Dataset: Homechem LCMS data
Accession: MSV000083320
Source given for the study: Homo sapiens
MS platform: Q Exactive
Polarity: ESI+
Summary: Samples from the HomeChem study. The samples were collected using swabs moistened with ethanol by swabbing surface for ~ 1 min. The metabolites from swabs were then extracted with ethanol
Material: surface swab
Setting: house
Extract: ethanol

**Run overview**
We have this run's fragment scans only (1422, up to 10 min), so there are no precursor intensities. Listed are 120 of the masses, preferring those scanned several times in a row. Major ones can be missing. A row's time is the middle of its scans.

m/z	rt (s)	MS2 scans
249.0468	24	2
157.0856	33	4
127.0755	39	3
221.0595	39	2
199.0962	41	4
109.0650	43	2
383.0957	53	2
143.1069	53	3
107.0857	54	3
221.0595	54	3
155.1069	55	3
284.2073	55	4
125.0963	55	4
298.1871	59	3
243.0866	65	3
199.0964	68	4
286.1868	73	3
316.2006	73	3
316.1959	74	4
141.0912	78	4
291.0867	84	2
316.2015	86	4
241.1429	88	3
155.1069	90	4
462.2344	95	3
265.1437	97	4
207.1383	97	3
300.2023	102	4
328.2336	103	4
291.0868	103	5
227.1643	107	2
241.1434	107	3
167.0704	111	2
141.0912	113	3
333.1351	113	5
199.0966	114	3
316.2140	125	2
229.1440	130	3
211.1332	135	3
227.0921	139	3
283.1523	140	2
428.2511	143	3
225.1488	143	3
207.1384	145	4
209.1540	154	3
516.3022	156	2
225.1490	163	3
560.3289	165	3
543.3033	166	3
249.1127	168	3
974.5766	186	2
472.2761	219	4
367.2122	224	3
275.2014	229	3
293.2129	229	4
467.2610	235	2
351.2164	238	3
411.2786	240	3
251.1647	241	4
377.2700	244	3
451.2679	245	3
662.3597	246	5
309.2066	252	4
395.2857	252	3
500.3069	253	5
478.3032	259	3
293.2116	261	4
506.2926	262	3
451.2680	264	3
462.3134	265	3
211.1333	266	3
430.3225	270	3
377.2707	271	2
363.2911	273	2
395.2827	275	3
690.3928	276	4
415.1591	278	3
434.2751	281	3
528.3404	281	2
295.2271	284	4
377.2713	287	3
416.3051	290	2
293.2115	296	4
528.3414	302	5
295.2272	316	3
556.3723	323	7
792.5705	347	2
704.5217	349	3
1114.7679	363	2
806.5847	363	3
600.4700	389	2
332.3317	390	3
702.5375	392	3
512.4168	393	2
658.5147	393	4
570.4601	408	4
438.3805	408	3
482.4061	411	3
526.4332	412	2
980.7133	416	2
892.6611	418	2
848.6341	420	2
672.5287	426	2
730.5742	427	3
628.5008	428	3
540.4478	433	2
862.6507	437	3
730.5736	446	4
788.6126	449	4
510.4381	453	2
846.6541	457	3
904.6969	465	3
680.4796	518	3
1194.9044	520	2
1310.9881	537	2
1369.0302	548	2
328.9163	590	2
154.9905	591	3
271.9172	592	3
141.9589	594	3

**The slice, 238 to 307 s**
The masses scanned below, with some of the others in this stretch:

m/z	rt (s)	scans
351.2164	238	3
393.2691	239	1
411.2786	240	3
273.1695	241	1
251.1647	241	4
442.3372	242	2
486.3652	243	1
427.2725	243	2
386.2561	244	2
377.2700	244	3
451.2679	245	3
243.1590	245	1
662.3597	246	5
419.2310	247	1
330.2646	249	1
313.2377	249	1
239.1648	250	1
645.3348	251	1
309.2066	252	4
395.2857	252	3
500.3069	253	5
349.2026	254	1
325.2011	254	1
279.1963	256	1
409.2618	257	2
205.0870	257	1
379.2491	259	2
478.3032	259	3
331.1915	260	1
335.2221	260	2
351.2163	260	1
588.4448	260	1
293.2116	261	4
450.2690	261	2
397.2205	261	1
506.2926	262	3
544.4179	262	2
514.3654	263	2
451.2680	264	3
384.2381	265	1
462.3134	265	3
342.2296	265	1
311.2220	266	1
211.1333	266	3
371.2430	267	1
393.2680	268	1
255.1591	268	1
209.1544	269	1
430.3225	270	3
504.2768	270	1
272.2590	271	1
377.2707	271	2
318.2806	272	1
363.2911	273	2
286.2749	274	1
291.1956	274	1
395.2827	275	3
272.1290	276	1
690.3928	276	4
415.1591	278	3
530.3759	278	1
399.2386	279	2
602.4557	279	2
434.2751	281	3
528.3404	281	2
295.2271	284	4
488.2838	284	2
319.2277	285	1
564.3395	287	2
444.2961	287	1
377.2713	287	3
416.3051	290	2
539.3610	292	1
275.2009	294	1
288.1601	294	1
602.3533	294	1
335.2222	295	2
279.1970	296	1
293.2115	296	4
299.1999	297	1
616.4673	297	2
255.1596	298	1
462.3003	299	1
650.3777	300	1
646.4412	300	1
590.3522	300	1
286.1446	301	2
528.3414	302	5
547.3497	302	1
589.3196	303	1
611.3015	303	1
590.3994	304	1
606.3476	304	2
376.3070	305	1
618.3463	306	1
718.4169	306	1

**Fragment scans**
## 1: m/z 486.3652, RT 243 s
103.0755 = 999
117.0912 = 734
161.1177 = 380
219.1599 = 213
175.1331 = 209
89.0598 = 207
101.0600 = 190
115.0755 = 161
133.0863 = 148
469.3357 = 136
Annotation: Likely formula C23H48O9 ([M+NH4]+, ion C23H52NO9+).
Annotated peaks:
469.3357: C23H49O9+ loss of NH3
219.1599: C11H23O4+
175.1331: C9H19O3+
161.1177: C8H17O3+
133.0863: C6H13O3+
117.0912: C6H13O2+
115.0755: C6H11O2+
103.0755: C5H11O2+
101.0600: C5H9O2+
89.0598: C4H9O2+
Ranked candidates for C23H48O9 [M+NH4]+:
CC(O)COC(C)COC(C)COC(C)COC(C)COC(C)COC(C)COCCO (in silico) 0.06
CC(CO)OCC(C)OCC(C)OCC(C)OCC(C)OCC(C)OCC(C)OCCO (in silico) 0.05
something else 0.89

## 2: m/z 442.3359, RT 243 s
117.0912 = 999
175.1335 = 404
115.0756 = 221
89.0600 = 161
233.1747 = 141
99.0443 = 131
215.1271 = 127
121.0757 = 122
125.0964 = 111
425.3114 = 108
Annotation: Likely PPG (7), CC(O)COC(C)COC(C)COC(C)COC(C)COC(C)COC(C)CO or a close isomer (C21H44O8, [M+NH4]+).
Annotated peaks:
425.3114: C21H45O8+ loss of NH3
233.1747: C12H25O4+
215.1271: C11H19O4+
175.1335: C9H19O3+
125.0964: C8H13O+
117.0912: C6H13O2+
115.0756: C6H11O2+
99.0443: C5H7O2+
89.0600: C4H9O2+
Ranked candidates for C21H44O8 [M+NH4]+:
PPG (7), CC(O)COC(C)COC(C)COC(C)COC(C)COC(C)COC(C)CO 0.43
OCCCOCCCOCCCOCCCOCCCOCCCOCCCO 0.10
CC(O)COCC(C)OCC(C)OCC(C)OCC(C)OCC(C)OCC(C)O 0.07
something else 0.40

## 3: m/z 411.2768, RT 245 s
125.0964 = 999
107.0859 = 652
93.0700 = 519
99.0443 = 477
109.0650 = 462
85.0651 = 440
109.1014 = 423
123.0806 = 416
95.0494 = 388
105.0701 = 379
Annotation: Best ion formula, uncertain: C23H39O6+. Another ion of the same compound would help confirm this.
Annotated peaks:
125.0964: C8H13O+
123.0806: C8H11O+
109.1014: C8H13+
109.0650: C7H9O+
107.0859: C8H11+
105.0701: C8H9+
99.0443: C5H7O2+
95.0494: C6H7O+
93.0700: C7H9+
85.0651: C5H9O+

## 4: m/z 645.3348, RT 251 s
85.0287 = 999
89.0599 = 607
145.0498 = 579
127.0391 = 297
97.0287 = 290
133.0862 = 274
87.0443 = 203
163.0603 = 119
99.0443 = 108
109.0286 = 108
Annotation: Best ion formula, uncertain: C28H53O16+. Another ion of the same compound would help confirm this.
Annotated peaks:
163.0603: C6H11O5+
145.0498: C6H9O4+
133.0862: C6H13O3+
127.0391: C6H7O3+
109.0286: C6H5O2+
99.0443: C5H7O2+
97.0287: C5H5O2+
89.0599: C4H9O2+
87.0443: C4H7O2+
85.0287: C4H5O2+

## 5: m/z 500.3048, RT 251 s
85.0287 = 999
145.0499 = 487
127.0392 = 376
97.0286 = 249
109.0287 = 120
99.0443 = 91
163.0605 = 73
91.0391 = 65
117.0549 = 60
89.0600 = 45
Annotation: Likely formula C22H42O11 ([M+NH4]+, ion C22H46NO11+).
Annotated peaks:
163.0605: C6H11O5+
145.0499: C6H9O4+
127.0392: C6H7O3+
117.0549: C5H9O3+
109.0287: C6H5O2+
99.0443: C5H7O2+
97.0286: C5H5O2+
91.0391: C3H7O3+
89.0600: C4H9O2+
85.0287: C4H5O2+
Ranked candidates for C22H42O11 [M+NH4]+:
decyl beta-maltopyranoside, CCCCCCCCCCOC1OC(CO)C(OC2OC(CO)C(O)C(O)C2O)C(O)C1O 0.10
CCCCCCCCCCOC1OC(CO)C(O)C(O)C1OC1OC(CO)C(O)C(O)C1O 0.07
something else 0.83

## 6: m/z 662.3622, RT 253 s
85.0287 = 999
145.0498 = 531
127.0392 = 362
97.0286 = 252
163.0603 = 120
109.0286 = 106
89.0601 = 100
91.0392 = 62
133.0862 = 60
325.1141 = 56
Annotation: Likely formula C28H52O16 ([M+NH4]+, ion C28H56NO16+).
Annotated peaks:
325.1141: C12H21O10+
163.0603: C6H11O5+
145.0498: C6H9O4+
133.0862: C6H13O3+
127.0392: C6H7O3+
109.0286: C6H5O2+
97.0286: C5H5O2+
91.0392: C3H7O3+
89.0601: C4H9O2+
85.0287: C4H5O2+

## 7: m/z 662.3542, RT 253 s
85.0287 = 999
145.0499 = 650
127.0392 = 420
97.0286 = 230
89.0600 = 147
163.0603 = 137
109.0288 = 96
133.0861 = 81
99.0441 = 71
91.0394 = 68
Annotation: Formula candidates: C35H52NO11+, score 0.51. Top candidate: [M+NH4]+ of C35H48O11. Assuming C35H52NO11+: fragment formulas: 163.0603 C6H11O5+, 145.0499 C6H9O4+, 133.0861 C6H13O3+, 127.0392 C6H7O3+, 109.0288 C6H5O2+, 99.0441 C5H7O2+, 97.0286 C5H5O2+, 91.0394 C3H7O3+, 89.0600 C4H9O2+, 85.0287 C4H5O2+. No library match.

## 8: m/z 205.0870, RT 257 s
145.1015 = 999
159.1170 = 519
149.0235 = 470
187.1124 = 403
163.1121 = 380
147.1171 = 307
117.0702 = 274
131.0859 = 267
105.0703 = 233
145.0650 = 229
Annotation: Composition C12H13O3+; not identified further.
Annotated peaks:
149.0235: C8H5O3+ loss of C4H8
145.0650: C10H9O+ loss of C2H4O2
131.0859: C10H11+ loss of C2H2O3
117.0702: C9H9+ loss of C3H4O3
105.0703: C8H9+ loss of C4H4O3

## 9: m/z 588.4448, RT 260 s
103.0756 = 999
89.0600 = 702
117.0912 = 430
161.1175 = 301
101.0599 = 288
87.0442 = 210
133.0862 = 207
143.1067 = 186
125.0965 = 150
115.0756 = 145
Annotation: Fragments with one fitting formula: 161.1175 C8H17O3+, 133.0862 C6H13O3+, 125.0965 C8H13O+, 117.0912 C6H13O2+, 115.0756 C6H11O2+, 103.0756 C5H11O2+, 101.0599 C5H9O2+, 89.0600 C4H9O2+, 87.0442 C4H7O2+. Formula: undetermined. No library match.

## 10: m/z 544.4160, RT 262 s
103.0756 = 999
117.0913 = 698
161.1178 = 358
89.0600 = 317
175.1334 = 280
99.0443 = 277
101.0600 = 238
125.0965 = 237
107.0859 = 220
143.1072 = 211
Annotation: Fragments with one fitting formula: 161.1178 C8H17O3+, 143.1072 C8H15O2+, 125.0965 C8H13O+, 117.0913 C6H13O2+, 107.0859 C8H11+, 103.0756 C5H11O2+, 101.0600 C5H9O2+, 99.0443 C5H7O2+, 89.0600 C4H9O2+. Formula: undetermined. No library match.

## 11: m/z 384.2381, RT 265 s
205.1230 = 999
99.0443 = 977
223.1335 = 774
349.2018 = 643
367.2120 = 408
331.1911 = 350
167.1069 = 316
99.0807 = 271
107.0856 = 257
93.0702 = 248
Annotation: Likely formula C20H30O6 ([M+NH4]+, ion C20H34NO6+).
Annotated peaks:
367.2120: C20H31O6+ loss of NH3
349.2018: C20H29O5+ loss of H2O + NH3
331.1911: C20H27O4+ loss of 2 H2O + NH3
223.1335: C13H19O3+ loss of C7H15NO3
205.1230: C13H17O2+ loss of C7H17NO4
167.1069: C10H15O2+
107.0856: C8H11+
99.0807: C6H11O+
99.0443: C5H7O2+
93.0702: C7H9+

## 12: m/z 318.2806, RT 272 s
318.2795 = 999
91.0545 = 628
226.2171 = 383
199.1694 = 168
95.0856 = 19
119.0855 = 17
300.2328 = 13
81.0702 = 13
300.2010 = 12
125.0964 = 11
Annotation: Likely formula C21H36NO ([M]+, ion C21H36NO+).
Annotated peaks:
318.2795: precursor
226.2171: C14H28NO+ loss of C7H8
91.0545: C7H7+
Ranked candidates for C21H36NO [M]+:
CC(=O)CCCCCCCCCC[N+](C)(C)Cc1ccccc1 (in silico) 0.20
benzyl-dodecanoyl-dimethylazanium, CCCCCCCCCCCC(=O)[N+](C)(C)Cc1ccccc1 0.03
something else 0.77

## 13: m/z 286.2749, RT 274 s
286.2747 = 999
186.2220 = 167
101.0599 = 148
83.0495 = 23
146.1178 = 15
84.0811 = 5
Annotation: Likely formula C17H36NO2 ([M]+, ion C17H36NO2+).
Annotated peaks:
286.2747: precursor
186.2220: C12H28N+ loss of C5H8O2
146.1178: C7H16NO2+ loss of C10H20
101.0599: C5H9O2+ loss of C12H27N
83.0495: C5H7O+
Ranked candidates for C17H36NO2 [M]+:
CCCCCCCCCC[N+](C)(C)CCCCC(=O)O (in silico) 0.19
something else 0.81

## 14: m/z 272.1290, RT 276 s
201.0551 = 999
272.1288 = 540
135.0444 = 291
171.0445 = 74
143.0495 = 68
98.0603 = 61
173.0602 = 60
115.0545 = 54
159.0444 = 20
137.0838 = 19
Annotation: Piperyline, C16H17NO3, [M+H]+, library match (level 2). SMILES O=C(C=CC=Cc1ccc2c(c1)OCO2)N1CCCC1.
Annotated peaks:
272.1288: precursor
201.0551: C12H9O3+ (*C(=O)C=CC=Cc1ccc2c(c1)OCO2)
173.0602: C11H9O2+ (*C=CC=Cc1ccc2c(c1)OCO2)
171.0445: C11H7O2+ loss of C5H11NO
159.0444: C10H7O2+ loss of C6H11NO
143.0495: C10H7O+ loss of C6H11NO2
135.0444: C8H7O2+ loss of C8H11NO
115.0545: C9H7+ loss of C7H11NO3
98.0603: C5H8NO+ (*C(=O)N1CCCC1)

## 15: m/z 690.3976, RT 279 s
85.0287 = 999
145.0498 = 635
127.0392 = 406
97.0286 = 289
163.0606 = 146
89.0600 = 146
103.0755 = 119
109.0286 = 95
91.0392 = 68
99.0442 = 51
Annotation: Fragments with one fitting formula: 127.0392 C6H7O3+, 109.0286 C6H5O2+, 103.0755 C5H11O2+, 99.0442 C5H7O2+, 97.0286 C5H5O2+, 91.0392 C3H7O3+, 89.0600 C4H9O2+, 85.0287 C4H5O2+. Formula candidates: C34H61NO11P+, score 0.15. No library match.

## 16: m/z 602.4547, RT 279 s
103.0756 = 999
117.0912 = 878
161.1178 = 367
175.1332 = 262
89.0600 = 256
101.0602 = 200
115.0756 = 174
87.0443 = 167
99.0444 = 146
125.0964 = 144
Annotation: Formula candidates: C33H65NO6P+, score 0.59. Assuming C33H65NO6P+: peaks explained: 175.1332 C9H19O3+, 161.1178 C8H17O3+, 125.0964 C8H13O+, 117.0912 C6H13O2+, 115.0756 C6H11O2+, 103.0756 C5H11O2+, 101.0602 C5H9O2+, 99.0444 C5H7O2+, 87.0443 C4H7O2+. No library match.

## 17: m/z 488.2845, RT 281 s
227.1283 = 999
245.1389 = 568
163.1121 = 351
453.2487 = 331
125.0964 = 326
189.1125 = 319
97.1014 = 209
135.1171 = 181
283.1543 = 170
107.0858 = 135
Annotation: Mass differences fit H2O + NH3 to 453.2487. Fragments with one fitting formula: 163.1121 C11H15O+, 135.1171 C10H15+, 125.0964 C8H13O+, 107.0858 C8H11+, 97.1014 C7H13+. Formula candidates: C24H42NO9+, score 0.20. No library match.

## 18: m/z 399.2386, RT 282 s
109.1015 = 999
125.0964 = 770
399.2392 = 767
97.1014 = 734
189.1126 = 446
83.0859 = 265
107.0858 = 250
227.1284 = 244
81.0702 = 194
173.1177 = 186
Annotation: Likely formula C21H34O7 ([M+H]+, ion C21H35O7+).
Annotated peaks:
399.2392: precursor
227.1284: C12H19O4+ loss of C9H16O3
189.1126: C9H17O4+
173.1177: C9H17O3+
125.0964: C8H13O+
109.1015: C8H13+
107.0858: C8H11+
97.1014: C7H13+
83.0859: C6H11+
81.0702: C6H9+

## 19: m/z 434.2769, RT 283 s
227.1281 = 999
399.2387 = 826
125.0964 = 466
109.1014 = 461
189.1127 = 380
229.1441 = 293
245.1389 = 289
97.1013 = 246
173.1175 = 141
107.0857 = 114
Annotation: Likely formula C21H36O8 ([M+NH4]+, ion C21H40NO8+).
Annotated peaks:
399.2387: C21H35O7+ loss of H2O + NH3
245.1389: C12H21O5+ loss of C9H19NO3
229.1441: C12H21O4+
227.1281: C12H19O4+
189.1127: C9H17O4+
173.1175: C9H17O3+
125.0964: C8H13O+
109.1014: C8H13+
107.0857: C8H11+
97.1013: C7H13+

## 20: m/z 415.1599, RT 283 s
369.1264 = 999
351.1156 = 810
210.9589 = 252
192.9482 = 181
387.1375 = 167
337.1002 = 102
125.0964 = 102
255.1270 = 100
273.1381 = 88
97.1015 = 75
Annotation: Fragments with one fitting formula: 125.0964 C8H13O+, 97.1015 C7H13+. Formula: undetermined. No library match.

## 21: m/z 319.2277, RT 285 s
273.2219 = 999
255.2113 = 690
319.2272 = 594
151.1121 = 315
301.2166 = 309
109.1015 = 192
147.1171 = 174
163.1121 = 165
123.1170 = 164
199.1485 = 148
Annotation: Composition C20H31O3+; not identified further.
Annotated peaks:
319.2272: precursor
301.2166: C20H29O2+ loss of H2O
273.2219: C19H29O+ loss of CH2O2
255.2113: C19H27+ loss of CH2O2 + H2O
199.1485: C15H19+ loss of C5H12O3
163.1121: C11H15O+ loss of C9H16O2
151.1121: C10H15O+ loss of C10H16O2
147.1171: C11H15+ loss of C9H16O3
123.1170: C9H15+ loss of C11H16O3
109.1015: C8H13+

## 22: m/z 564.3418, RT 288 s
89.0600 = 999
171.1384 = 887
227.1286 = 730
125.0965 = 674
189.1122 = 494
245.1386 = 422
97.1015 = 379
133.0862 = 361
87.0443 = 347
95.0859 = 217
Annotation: Likely formula C27H46O11 ([M+NH4]+, ion C27H50NO11+). This scan alone may not settle the call.
Annotated peaks:
245.1386: C12H21O5+
227.1286: C12H19O4+
189.1122: C9H17O4+
171.1384: C10H19O2+
133.0862: C6H13O3+
125.0965: C8H13O+
97.1015: C7H13+
95.0859: C7H11+
89.0600: C4H9O2+
87.0443: C4H7O2+

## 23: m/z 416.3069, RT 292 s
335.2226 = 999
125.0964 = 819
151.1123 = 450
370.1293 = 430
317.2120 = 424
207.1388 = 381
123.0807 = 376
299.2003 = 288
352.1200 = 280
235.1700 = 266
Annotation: Fragments with one fitting formula: 151.1123 C10H15O+, 125.0964 C8H13O+, 123.0807 C8H11O+. Formula: undetermined. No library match.

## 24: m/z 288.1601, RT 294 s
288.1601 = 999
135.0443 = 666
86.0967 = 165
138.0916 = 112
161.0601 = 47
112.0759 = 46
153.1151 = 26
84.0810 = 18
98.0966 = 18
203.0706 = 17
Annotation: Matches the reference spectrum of Piperanine. Formula C17H21NO3, ion [M+H]+, structure O=C(C=CCCc1ccc2c(c1)OCO2)N1CCCCC1.
Annotated peaks:
288.1601: precursor
203.0706: C12H11O3+ (*C(=O)C=CCCc1ccc2c(c1)OCO2)
161.0601: C10H9O2+ loss of C7H13NO
138.0916: C8H12NO+ (*C=CC(=O)N1CCCCC1)
135.0443: C8H7O2+ methylenedioxybenzyl or methoxybenzoyl
112.0759: C6H10NO+ (*C(=O)N1CCCCC1)
98.0966: C6H12N+ loss of C11H10O3
86.0967: C5H12N+ (*N1CCCCC1)
84.0810: C5H10N+ tetrahydropyridinium (piperidine type)

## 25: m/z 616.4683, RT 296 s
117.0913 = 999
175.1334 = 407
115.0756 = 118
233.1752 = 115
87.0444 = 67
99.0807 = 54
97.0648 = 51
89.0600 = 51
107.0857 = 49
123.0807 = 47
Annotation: Tentatively PPG (10), CC(O)COC(C)COC(C)COC(C)COC(C)COC(C)COC(C)COC(C)COC(C)COC(C)CO (C30H62O11, [M+NH4]+).
Annotated peaks:
233.1752: C12H25O4+
175.1334: C9H19O3+
123.0807: C8H11O+
117.0913: C6H13O2+
115.0756: C6H11O2+
107.0857: C8H11+
99.0807: C6H11O+
97.0648: C6H9O+
89.0600: C4H9O2+
87.0444: C4H7O2+
Ranked candidates for C30H62O11 [M+NH4]+:
PPG (10), CC(O)COC(C)COC(C)COC(C)COC(C)COC(C)COC(C)COC(C)COC(C)COC(C)CO 0.68
CC(O)COC(C)COC(C)COC(C)COC(C)COCC(C)OCC(C)OCC(C)OCC(C)OCC(C)O 0.07
something else 0.25

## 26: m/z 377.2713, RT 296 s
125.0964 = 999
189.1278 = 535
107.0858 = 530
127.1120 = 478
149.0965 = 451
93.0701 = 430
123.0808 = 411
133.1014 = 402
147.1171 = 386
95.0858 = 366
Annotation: Best ion formula, uncertain: C23H37O4+. Another ion of the same compound would help confirm this.
Annotated peaks:
189.1278: C13H17O+ loss of C10H20O3
149.0965: C10H13O+
147.1171: C11H15+
133.1014: C10H13+
127.1120: C8H15O+
125.0964: C8H13O+
123.0808: C8H11O+
107.0858: C8H11+
95.0858: C7H11+
93.0701: C7H9+

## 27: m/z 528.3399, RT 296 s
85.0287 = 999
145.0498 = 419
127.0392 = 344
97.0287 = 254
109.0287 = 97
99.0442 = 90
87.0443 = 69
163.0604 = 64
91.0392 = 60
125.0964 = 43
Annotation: Likely formula C24H46O11 ([M+NH4]+, ion C24H50NO11+).
Annotated peaks:
163.0604: C6H11O5+
145.0498: C6H9O4+
127.0392: C6H7O3+
125.0964: C8H13O+
109.0287: C6H5O2+
99.0442: C5H7O2+
97.0287: C5H5O2+
91.0392: C3H7O3+
87.0443: C4H7O2+
85.0287: C4H5O2+
Ranked candidates for C24H46O11 [M+NH4]+:
CCCCCCCCCCCCOC1OC(COC2OC(CO)C(O)C(O)C2O)C(O)C(O)C1O 0.06
CCCCCCCCCCCCOC1OC(CO)C(OC2OC(CO)C(O)C(O)C2O)C(O)C1O 0.04
something else 0.90

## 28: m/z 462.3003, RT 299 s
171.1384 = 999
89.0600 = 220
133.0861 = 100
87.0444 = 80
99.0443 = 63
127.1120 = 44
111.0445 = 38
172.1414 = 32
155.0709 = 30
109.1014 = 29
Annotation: Fragments with one fitting formula: 171.1384 C10H19O2+, 133.0861 C6H13O3+, 99.0443 C5H7O2+, 89.0600 C4H9O2+, 87.0444 C4H7O2+. Formula candidates: C23H45NO6P+, score 0.12. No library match.

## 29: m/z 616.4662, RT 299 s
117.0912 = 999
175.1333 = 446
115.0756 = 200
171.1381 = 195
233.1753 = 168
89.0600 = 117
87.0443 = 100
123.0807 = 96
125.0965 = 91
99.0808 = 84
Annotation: Tentatively PPG (10), CC(O)COC(C)COC(C)COC(C)COC(C)COC(C)COC(C)COC(C)COC(C)COC(C)CO (C30H62O11, [M+NH4]+).
Annotated peaks:
233.1753: C12H25O4+
175.1333: C9H19O3+
171.1381: C10H19O2+
125.0965: C8H13O+
123.0807: C8H11O+
117.0912: C6H13O2+
115.0756: C6H11O2+
99.0808: C6H11O+
89.0600: C4H9O2+
87.0443: C4H7O2+
Ranked candidates for C30H62O11 [M+NH4]+:
PPG (10), CC(O)COC(C)COC(C)COC(C)COC(C)COC(C)COC(C)COC(C)COC(C)COC(C)CO 0.68
CC(O)COC(C)COC(C)COC(C)COC(C)COCC(C)OCC(C)OCC(C)OCC(C)OCC(C)O 0.07
something else 0.25

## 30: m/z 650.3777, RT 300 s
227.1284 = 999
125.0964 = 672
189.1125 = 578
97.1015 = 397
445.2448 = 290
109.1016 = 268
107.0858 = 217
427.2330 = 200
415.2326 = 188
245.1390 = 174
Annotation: Best ion formula, uncertain: C31H56NO13+.
Annotated peaks:
445.2448: C22H37O9+
427.2330: C22H35O8+
415.2326: C21H35O8+
245.1390: C12H21O5+
227.1284: C12H19O4+
189.1125: C9H17O4+
125.0964: C8H13O+
109.1016: C8H13+
107.0858: C8H11+
97.1015: C7H13+

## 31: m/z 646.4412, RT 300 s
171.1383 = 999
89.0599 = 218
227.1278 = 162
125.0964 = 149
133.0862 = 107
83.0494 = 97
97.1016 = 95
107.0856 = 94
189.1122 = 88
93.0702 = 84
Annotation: Fragments with one fitting formula: 171.1383 C10H19O2+, 133.0862 C6H13O3+, 125.0964 C8H13O+, 107.0856 C8H11+, 97.1016 C7H13+, 93.0702 C7H9+, 89.0599 C4H9O2+, 83.0494 C5H7O+. Formula: undetermined. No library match.

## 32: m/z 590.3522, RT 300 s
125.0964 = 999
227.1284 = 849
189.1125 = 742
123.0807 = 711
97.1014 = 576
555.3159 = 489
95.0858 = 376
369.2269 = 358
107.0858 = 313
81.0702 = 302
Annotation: Best ion formula, uncertain: C29H52NO11+.
Annotated peaks:
555.3159: C29H47O10+ loss of H2O + NH3
369.2269: C20H33O6+
227.1284: C12H19O4+
189.1125: C9H17O4+
125.0964: C8H13O+
123.0807: C8H11O+
107.0858: C8H11+
97.1014: C7H13+
95.0858: C7H11+
81.0702: C6H9+

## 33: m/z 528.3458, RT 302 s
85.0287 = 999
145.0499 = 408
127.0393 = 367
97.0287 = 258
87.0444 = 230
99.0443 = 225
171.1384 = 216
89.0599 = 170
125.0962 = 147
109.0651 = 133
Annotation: Formula candidates: C28H51NO6P+, score 0.54. Top candidate: [M+H]+ of C28H50NO6P. Assuming C28H51NO6P+: assigned ions: 171.1384 C10H19O2+, 127.0393 C6H7O3+, 125.0962 C8H13O+, 109.0651 C7H9O+, 99.0443 C5H7O2+, 97.0287 C5H5O2+, 87.0444 C4H7O2+, 85.0287 C4H5O2+. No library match.

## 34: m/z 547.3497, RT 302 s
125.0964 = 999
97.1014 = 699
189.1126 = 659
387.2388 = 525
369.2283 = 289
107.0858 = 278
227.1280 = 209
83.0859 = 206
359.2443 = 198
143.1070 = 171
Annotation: Likely formula C28H50O10 ([M+H]+, ion C28H51O10+).
Annotated peaks:
387.2388: C20H35O7+ loss of C8H16O3
369.2283: C20H33O6+ loss of C8H18O4
359.2443: C19H35O6+ loss of C9H16O4
227.1280: C12H19O4+
189.1126: C9H17O4+
143.1070: C8H15O2+
125.0964: C8H13O+
107.0858: C8H11+
97.1014: C7H13+
83.0859: C6H11+

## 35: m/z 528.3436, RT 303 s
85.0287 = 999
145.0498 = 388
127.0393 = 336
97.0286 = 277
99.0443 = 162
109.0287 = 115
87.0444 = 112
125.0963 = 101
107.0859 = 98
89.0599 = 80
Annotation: Fragments with one fitting formula: 127.0393 C6H7O3+, 125.0963 C8H13O+, 109.0287 C6H5O2+, 107.0859 C8H11+, 99.0443 C5H7O2+, 97.0286 C5H5O2+, 89.0599 C4H9O2+, 87.0444 C4H7O2+, 85.0287 C4H5O2+. Formula candidates: C30H46N3O5+, score 0.36. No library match.

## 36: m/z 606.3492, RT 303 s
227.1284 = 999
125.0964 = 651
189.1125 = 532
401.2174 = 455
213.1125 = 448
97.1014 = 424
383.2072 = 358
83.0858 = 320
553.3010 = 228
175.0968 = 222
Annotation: Best ion formula, uncertain: C29H52NO12+.
Annotated peaks:
553.3010: C29H45O10+ loss of 2 H2O + NH3
401.2174: C20H33O8+
383.2072: C20H31O7+
227.1284: C12H19O4+
213.1125: C11H17O4+
189.1125: C9H17O4+
175.0968: C8H15O4+
125.0964: C8H13O+
97.1014: C7H13+
83.0858: C6H11+

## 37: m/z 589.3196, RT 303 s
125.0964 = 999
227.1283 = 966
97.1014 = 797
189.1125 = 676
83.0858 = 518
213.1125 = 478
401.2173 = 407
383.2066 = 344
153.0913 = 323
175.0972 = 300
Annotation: Best ion formula, uncertain: C29H49O12+.
Annotated peaks:
401.2173: C20H33O8+ loss of C9H16O4
383.2066: C20H31O7+
227.1283: C12H19O4+
213.1125: C11H17O4+
189.1125: C9H17O4+
175.0972: C8H15O4+
153.0913: C9H13O2+
125.0964: C8H13O+
97.1014: C7H13+
83.0858: C6H11+

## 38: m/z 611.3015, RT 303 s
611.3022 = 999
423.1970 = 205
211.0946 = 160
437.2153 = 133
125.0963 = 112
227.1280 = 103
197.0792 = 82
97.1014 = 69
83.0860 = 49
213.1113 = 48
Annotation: Best ion formula, uncertain: C29H48NaO12+.
Annotated peaks:
611.3022: precursor
437.2153: C21H34NaO8+ loss of C8H14O4
227.1280: C12H19O4+
211.0946: C9H16NaO4+
197.0792: C8H14NaO4+
125.0963: C8H13O+
97.1014: C7H13+
83.0860: C6H11+

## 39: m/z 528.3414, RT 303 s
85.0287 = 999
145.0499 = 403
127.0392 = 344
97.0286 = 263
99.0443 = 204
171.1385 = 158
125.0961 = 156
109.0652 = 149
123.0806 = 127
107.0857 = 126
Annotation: Likely formula C24H46O11 ([M+NH4]+, ion C24H50NO11+).
Annotated peaks:
171.1385: C10H19O2+
145.0499: C6H9O4+
127.0392: C6H7O3+
125.0961: C8H13O+
123.0806: C8H11O+
109.0652: C7H9O+
107.0857: C8H11+
99.0443: C5H7O2+
97.0286: C5H5O2+
85.0287: C4H5O2+
Ranked candidates for C24H46O11 [M+NH4]+:
CCCCCCCCCCCCOC1OC(COC2OC(CO)C(O)C(O)C2O)C(O)C(O)C1O 0.06
CCCCCCCCCCCCOC1OC(CO)C(OC2OC(CO)C(O)C(O)C2O)C(O)C1O 0.04
something else 0.90

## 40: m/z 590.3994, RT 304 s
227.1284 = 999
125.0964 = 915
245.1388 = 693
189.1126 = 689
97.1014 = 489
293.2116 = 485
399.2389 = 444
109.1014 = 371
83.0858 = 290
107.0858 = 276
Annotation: Fragments with one fitting formula: 125.0964 C8H13O+, 109.1014 C8H13+, 107.0858 C8H11+, 97.1014 C7H13+, 83.0858 C6H11+. Formula: undetermined. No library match.

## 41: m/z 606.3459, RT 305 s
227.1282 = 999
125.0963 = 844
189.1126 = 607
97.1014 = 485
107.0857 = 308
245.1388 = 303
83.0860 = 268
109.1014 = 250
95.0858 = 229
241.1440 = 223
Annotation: Best ion formula, uncertain: C29H52NO12+.
Annotated peaks:
245.1388: C12H21O5+
241.1440: C13H21O4+
227.1282: C12H19O4+
189.1126: C9H17O4+
125.0963: C8H13O+
109.1014: C8H13+
107.0857: C8H11+
97.1014: C7H13+
95.0858: C7H11+
83.0860: C6H11+

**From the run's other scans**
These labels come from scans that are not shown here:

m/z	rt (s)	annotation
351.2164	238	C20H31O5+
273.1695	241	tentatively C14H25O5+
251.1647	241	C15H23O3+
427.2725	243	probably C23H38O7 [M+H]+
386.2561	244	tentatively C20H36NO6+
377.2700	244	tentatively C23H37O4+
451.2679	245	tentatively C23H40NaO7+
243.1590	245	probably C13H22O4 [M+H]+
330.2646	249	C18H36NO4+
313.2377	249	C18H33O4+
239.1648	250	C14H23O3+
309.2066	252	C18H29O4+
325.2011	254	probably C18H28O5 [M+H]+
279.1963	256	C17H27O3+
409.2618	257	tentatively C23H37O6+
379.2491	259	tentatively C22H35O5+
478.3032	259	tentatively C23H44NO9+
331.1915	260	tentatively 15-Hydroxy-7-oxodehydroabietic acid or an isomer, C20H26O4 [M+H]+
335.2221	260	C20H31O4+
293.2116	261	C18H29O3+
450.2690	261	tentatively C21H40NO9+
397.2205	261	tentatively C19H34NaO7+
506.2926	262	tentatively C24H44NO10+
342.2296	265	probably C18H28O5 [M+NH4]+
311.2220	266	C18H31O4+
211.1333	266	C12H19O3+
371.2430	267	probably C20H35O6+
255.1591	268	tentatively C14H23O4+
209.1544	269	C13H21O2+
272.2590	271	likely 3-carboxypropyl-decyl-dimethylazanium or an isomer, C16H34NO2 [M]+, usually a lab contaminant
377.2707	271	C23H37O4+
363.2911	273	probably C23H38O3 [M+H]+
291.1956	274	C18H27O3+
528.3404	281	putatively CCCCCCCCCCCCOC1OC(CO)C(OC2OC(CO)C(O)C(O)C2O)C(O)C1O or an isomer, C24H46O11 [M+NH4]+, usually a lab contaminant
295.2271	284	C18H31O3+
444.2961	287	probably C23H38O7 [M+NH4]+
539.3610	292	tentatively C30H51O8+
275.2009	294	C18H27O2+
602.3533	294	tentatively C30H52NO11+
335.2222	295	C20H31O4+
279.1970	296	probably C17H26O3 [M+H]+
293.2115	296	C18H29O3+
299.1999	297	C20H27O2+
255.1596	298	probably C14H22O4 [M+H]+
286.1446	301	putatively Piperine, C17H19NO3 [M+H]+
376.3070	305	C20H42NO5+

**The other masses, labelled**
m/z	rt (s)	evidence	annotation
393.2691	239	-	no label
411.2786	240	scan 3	tentatively C23H39O6+
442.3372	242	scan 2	likely PPG (7) or an isomer, C21H44O8 [M+NH4]+, usually a lab contaminant
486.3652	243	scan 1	probably C23H48O9 [M+NH4]+
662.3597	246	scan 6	probably C28H52O16 [M+NH4]+
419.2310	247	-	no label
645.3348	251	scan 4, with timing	probably [M+H]+ of the molecule that gives 662.3597 (C28H52O16)
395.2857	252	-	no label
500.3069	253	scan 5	probably C22H42O11 [M+NH4]+
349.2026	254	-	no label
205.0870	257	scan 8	C12H13O3+
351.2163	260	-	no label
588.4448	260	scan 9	no label
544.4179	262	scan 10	no label
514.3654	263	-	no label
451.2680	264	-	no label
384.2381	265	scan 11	probably C20H30O6 [M+NH4]+
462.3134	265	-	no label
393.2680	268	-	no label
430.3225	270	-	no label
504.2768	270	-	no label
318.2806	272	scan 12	probably C21H36NO [M]+
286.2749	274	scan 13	probably C17H36NO2 [M]+
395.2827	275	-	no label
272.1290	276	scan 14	putatively Piperyline, C16H17NO3 [M+H]+
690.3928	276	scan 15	no label
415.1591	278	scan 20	no label
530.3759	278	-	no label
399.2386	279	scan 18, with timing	probably [M+H-H2O]+ of the molecule that gives 434.2751 (C21H36O8)
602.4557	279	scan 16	no label
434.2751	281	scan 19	probably C21H36O8 [M+NH4]+
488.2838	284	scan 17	no label
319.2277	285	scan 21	C20H31O3+
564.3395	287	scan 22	probably C27H46O11 [M+NH4]+
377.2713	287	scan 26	tentatively C23H37O4+
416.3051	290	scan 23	no label
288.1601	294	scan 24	putatively Piperanine, C17H21NO3 [M+H]+
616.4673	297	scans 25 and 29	tentatively PPG (10), C30H62O11 [M+NH4]+, usually a lab contaminant
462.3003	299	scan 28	no label
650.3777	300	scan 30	tentatively C31H56NO13+
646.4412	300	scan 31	no label
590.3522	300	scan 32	tentatively C29H52NO11+
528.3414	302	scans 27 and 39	probably C24H46O11 [M+NH4]+
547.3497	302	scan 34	probably C28H50O10 [M+H]+
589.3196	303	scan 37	tentatively C29H49O12+
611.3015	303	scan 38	tentatively C29H48NaO12+
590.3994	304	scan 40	no label
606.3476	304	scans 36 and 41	tentatively C29H52NO12+
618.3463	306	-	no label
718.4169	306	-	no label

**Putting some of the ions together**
- At 246 s, 2 masses probably come from one molecule, C28H52O16: 662.3597 [M+NH4]+ and 645.3348 [M+H]+.
- At 281 s, 2 masses probably come from one molecule, C21H36O8: 434.2751 [M+NH4]+ and 399.2386 [M+H-H2O]+.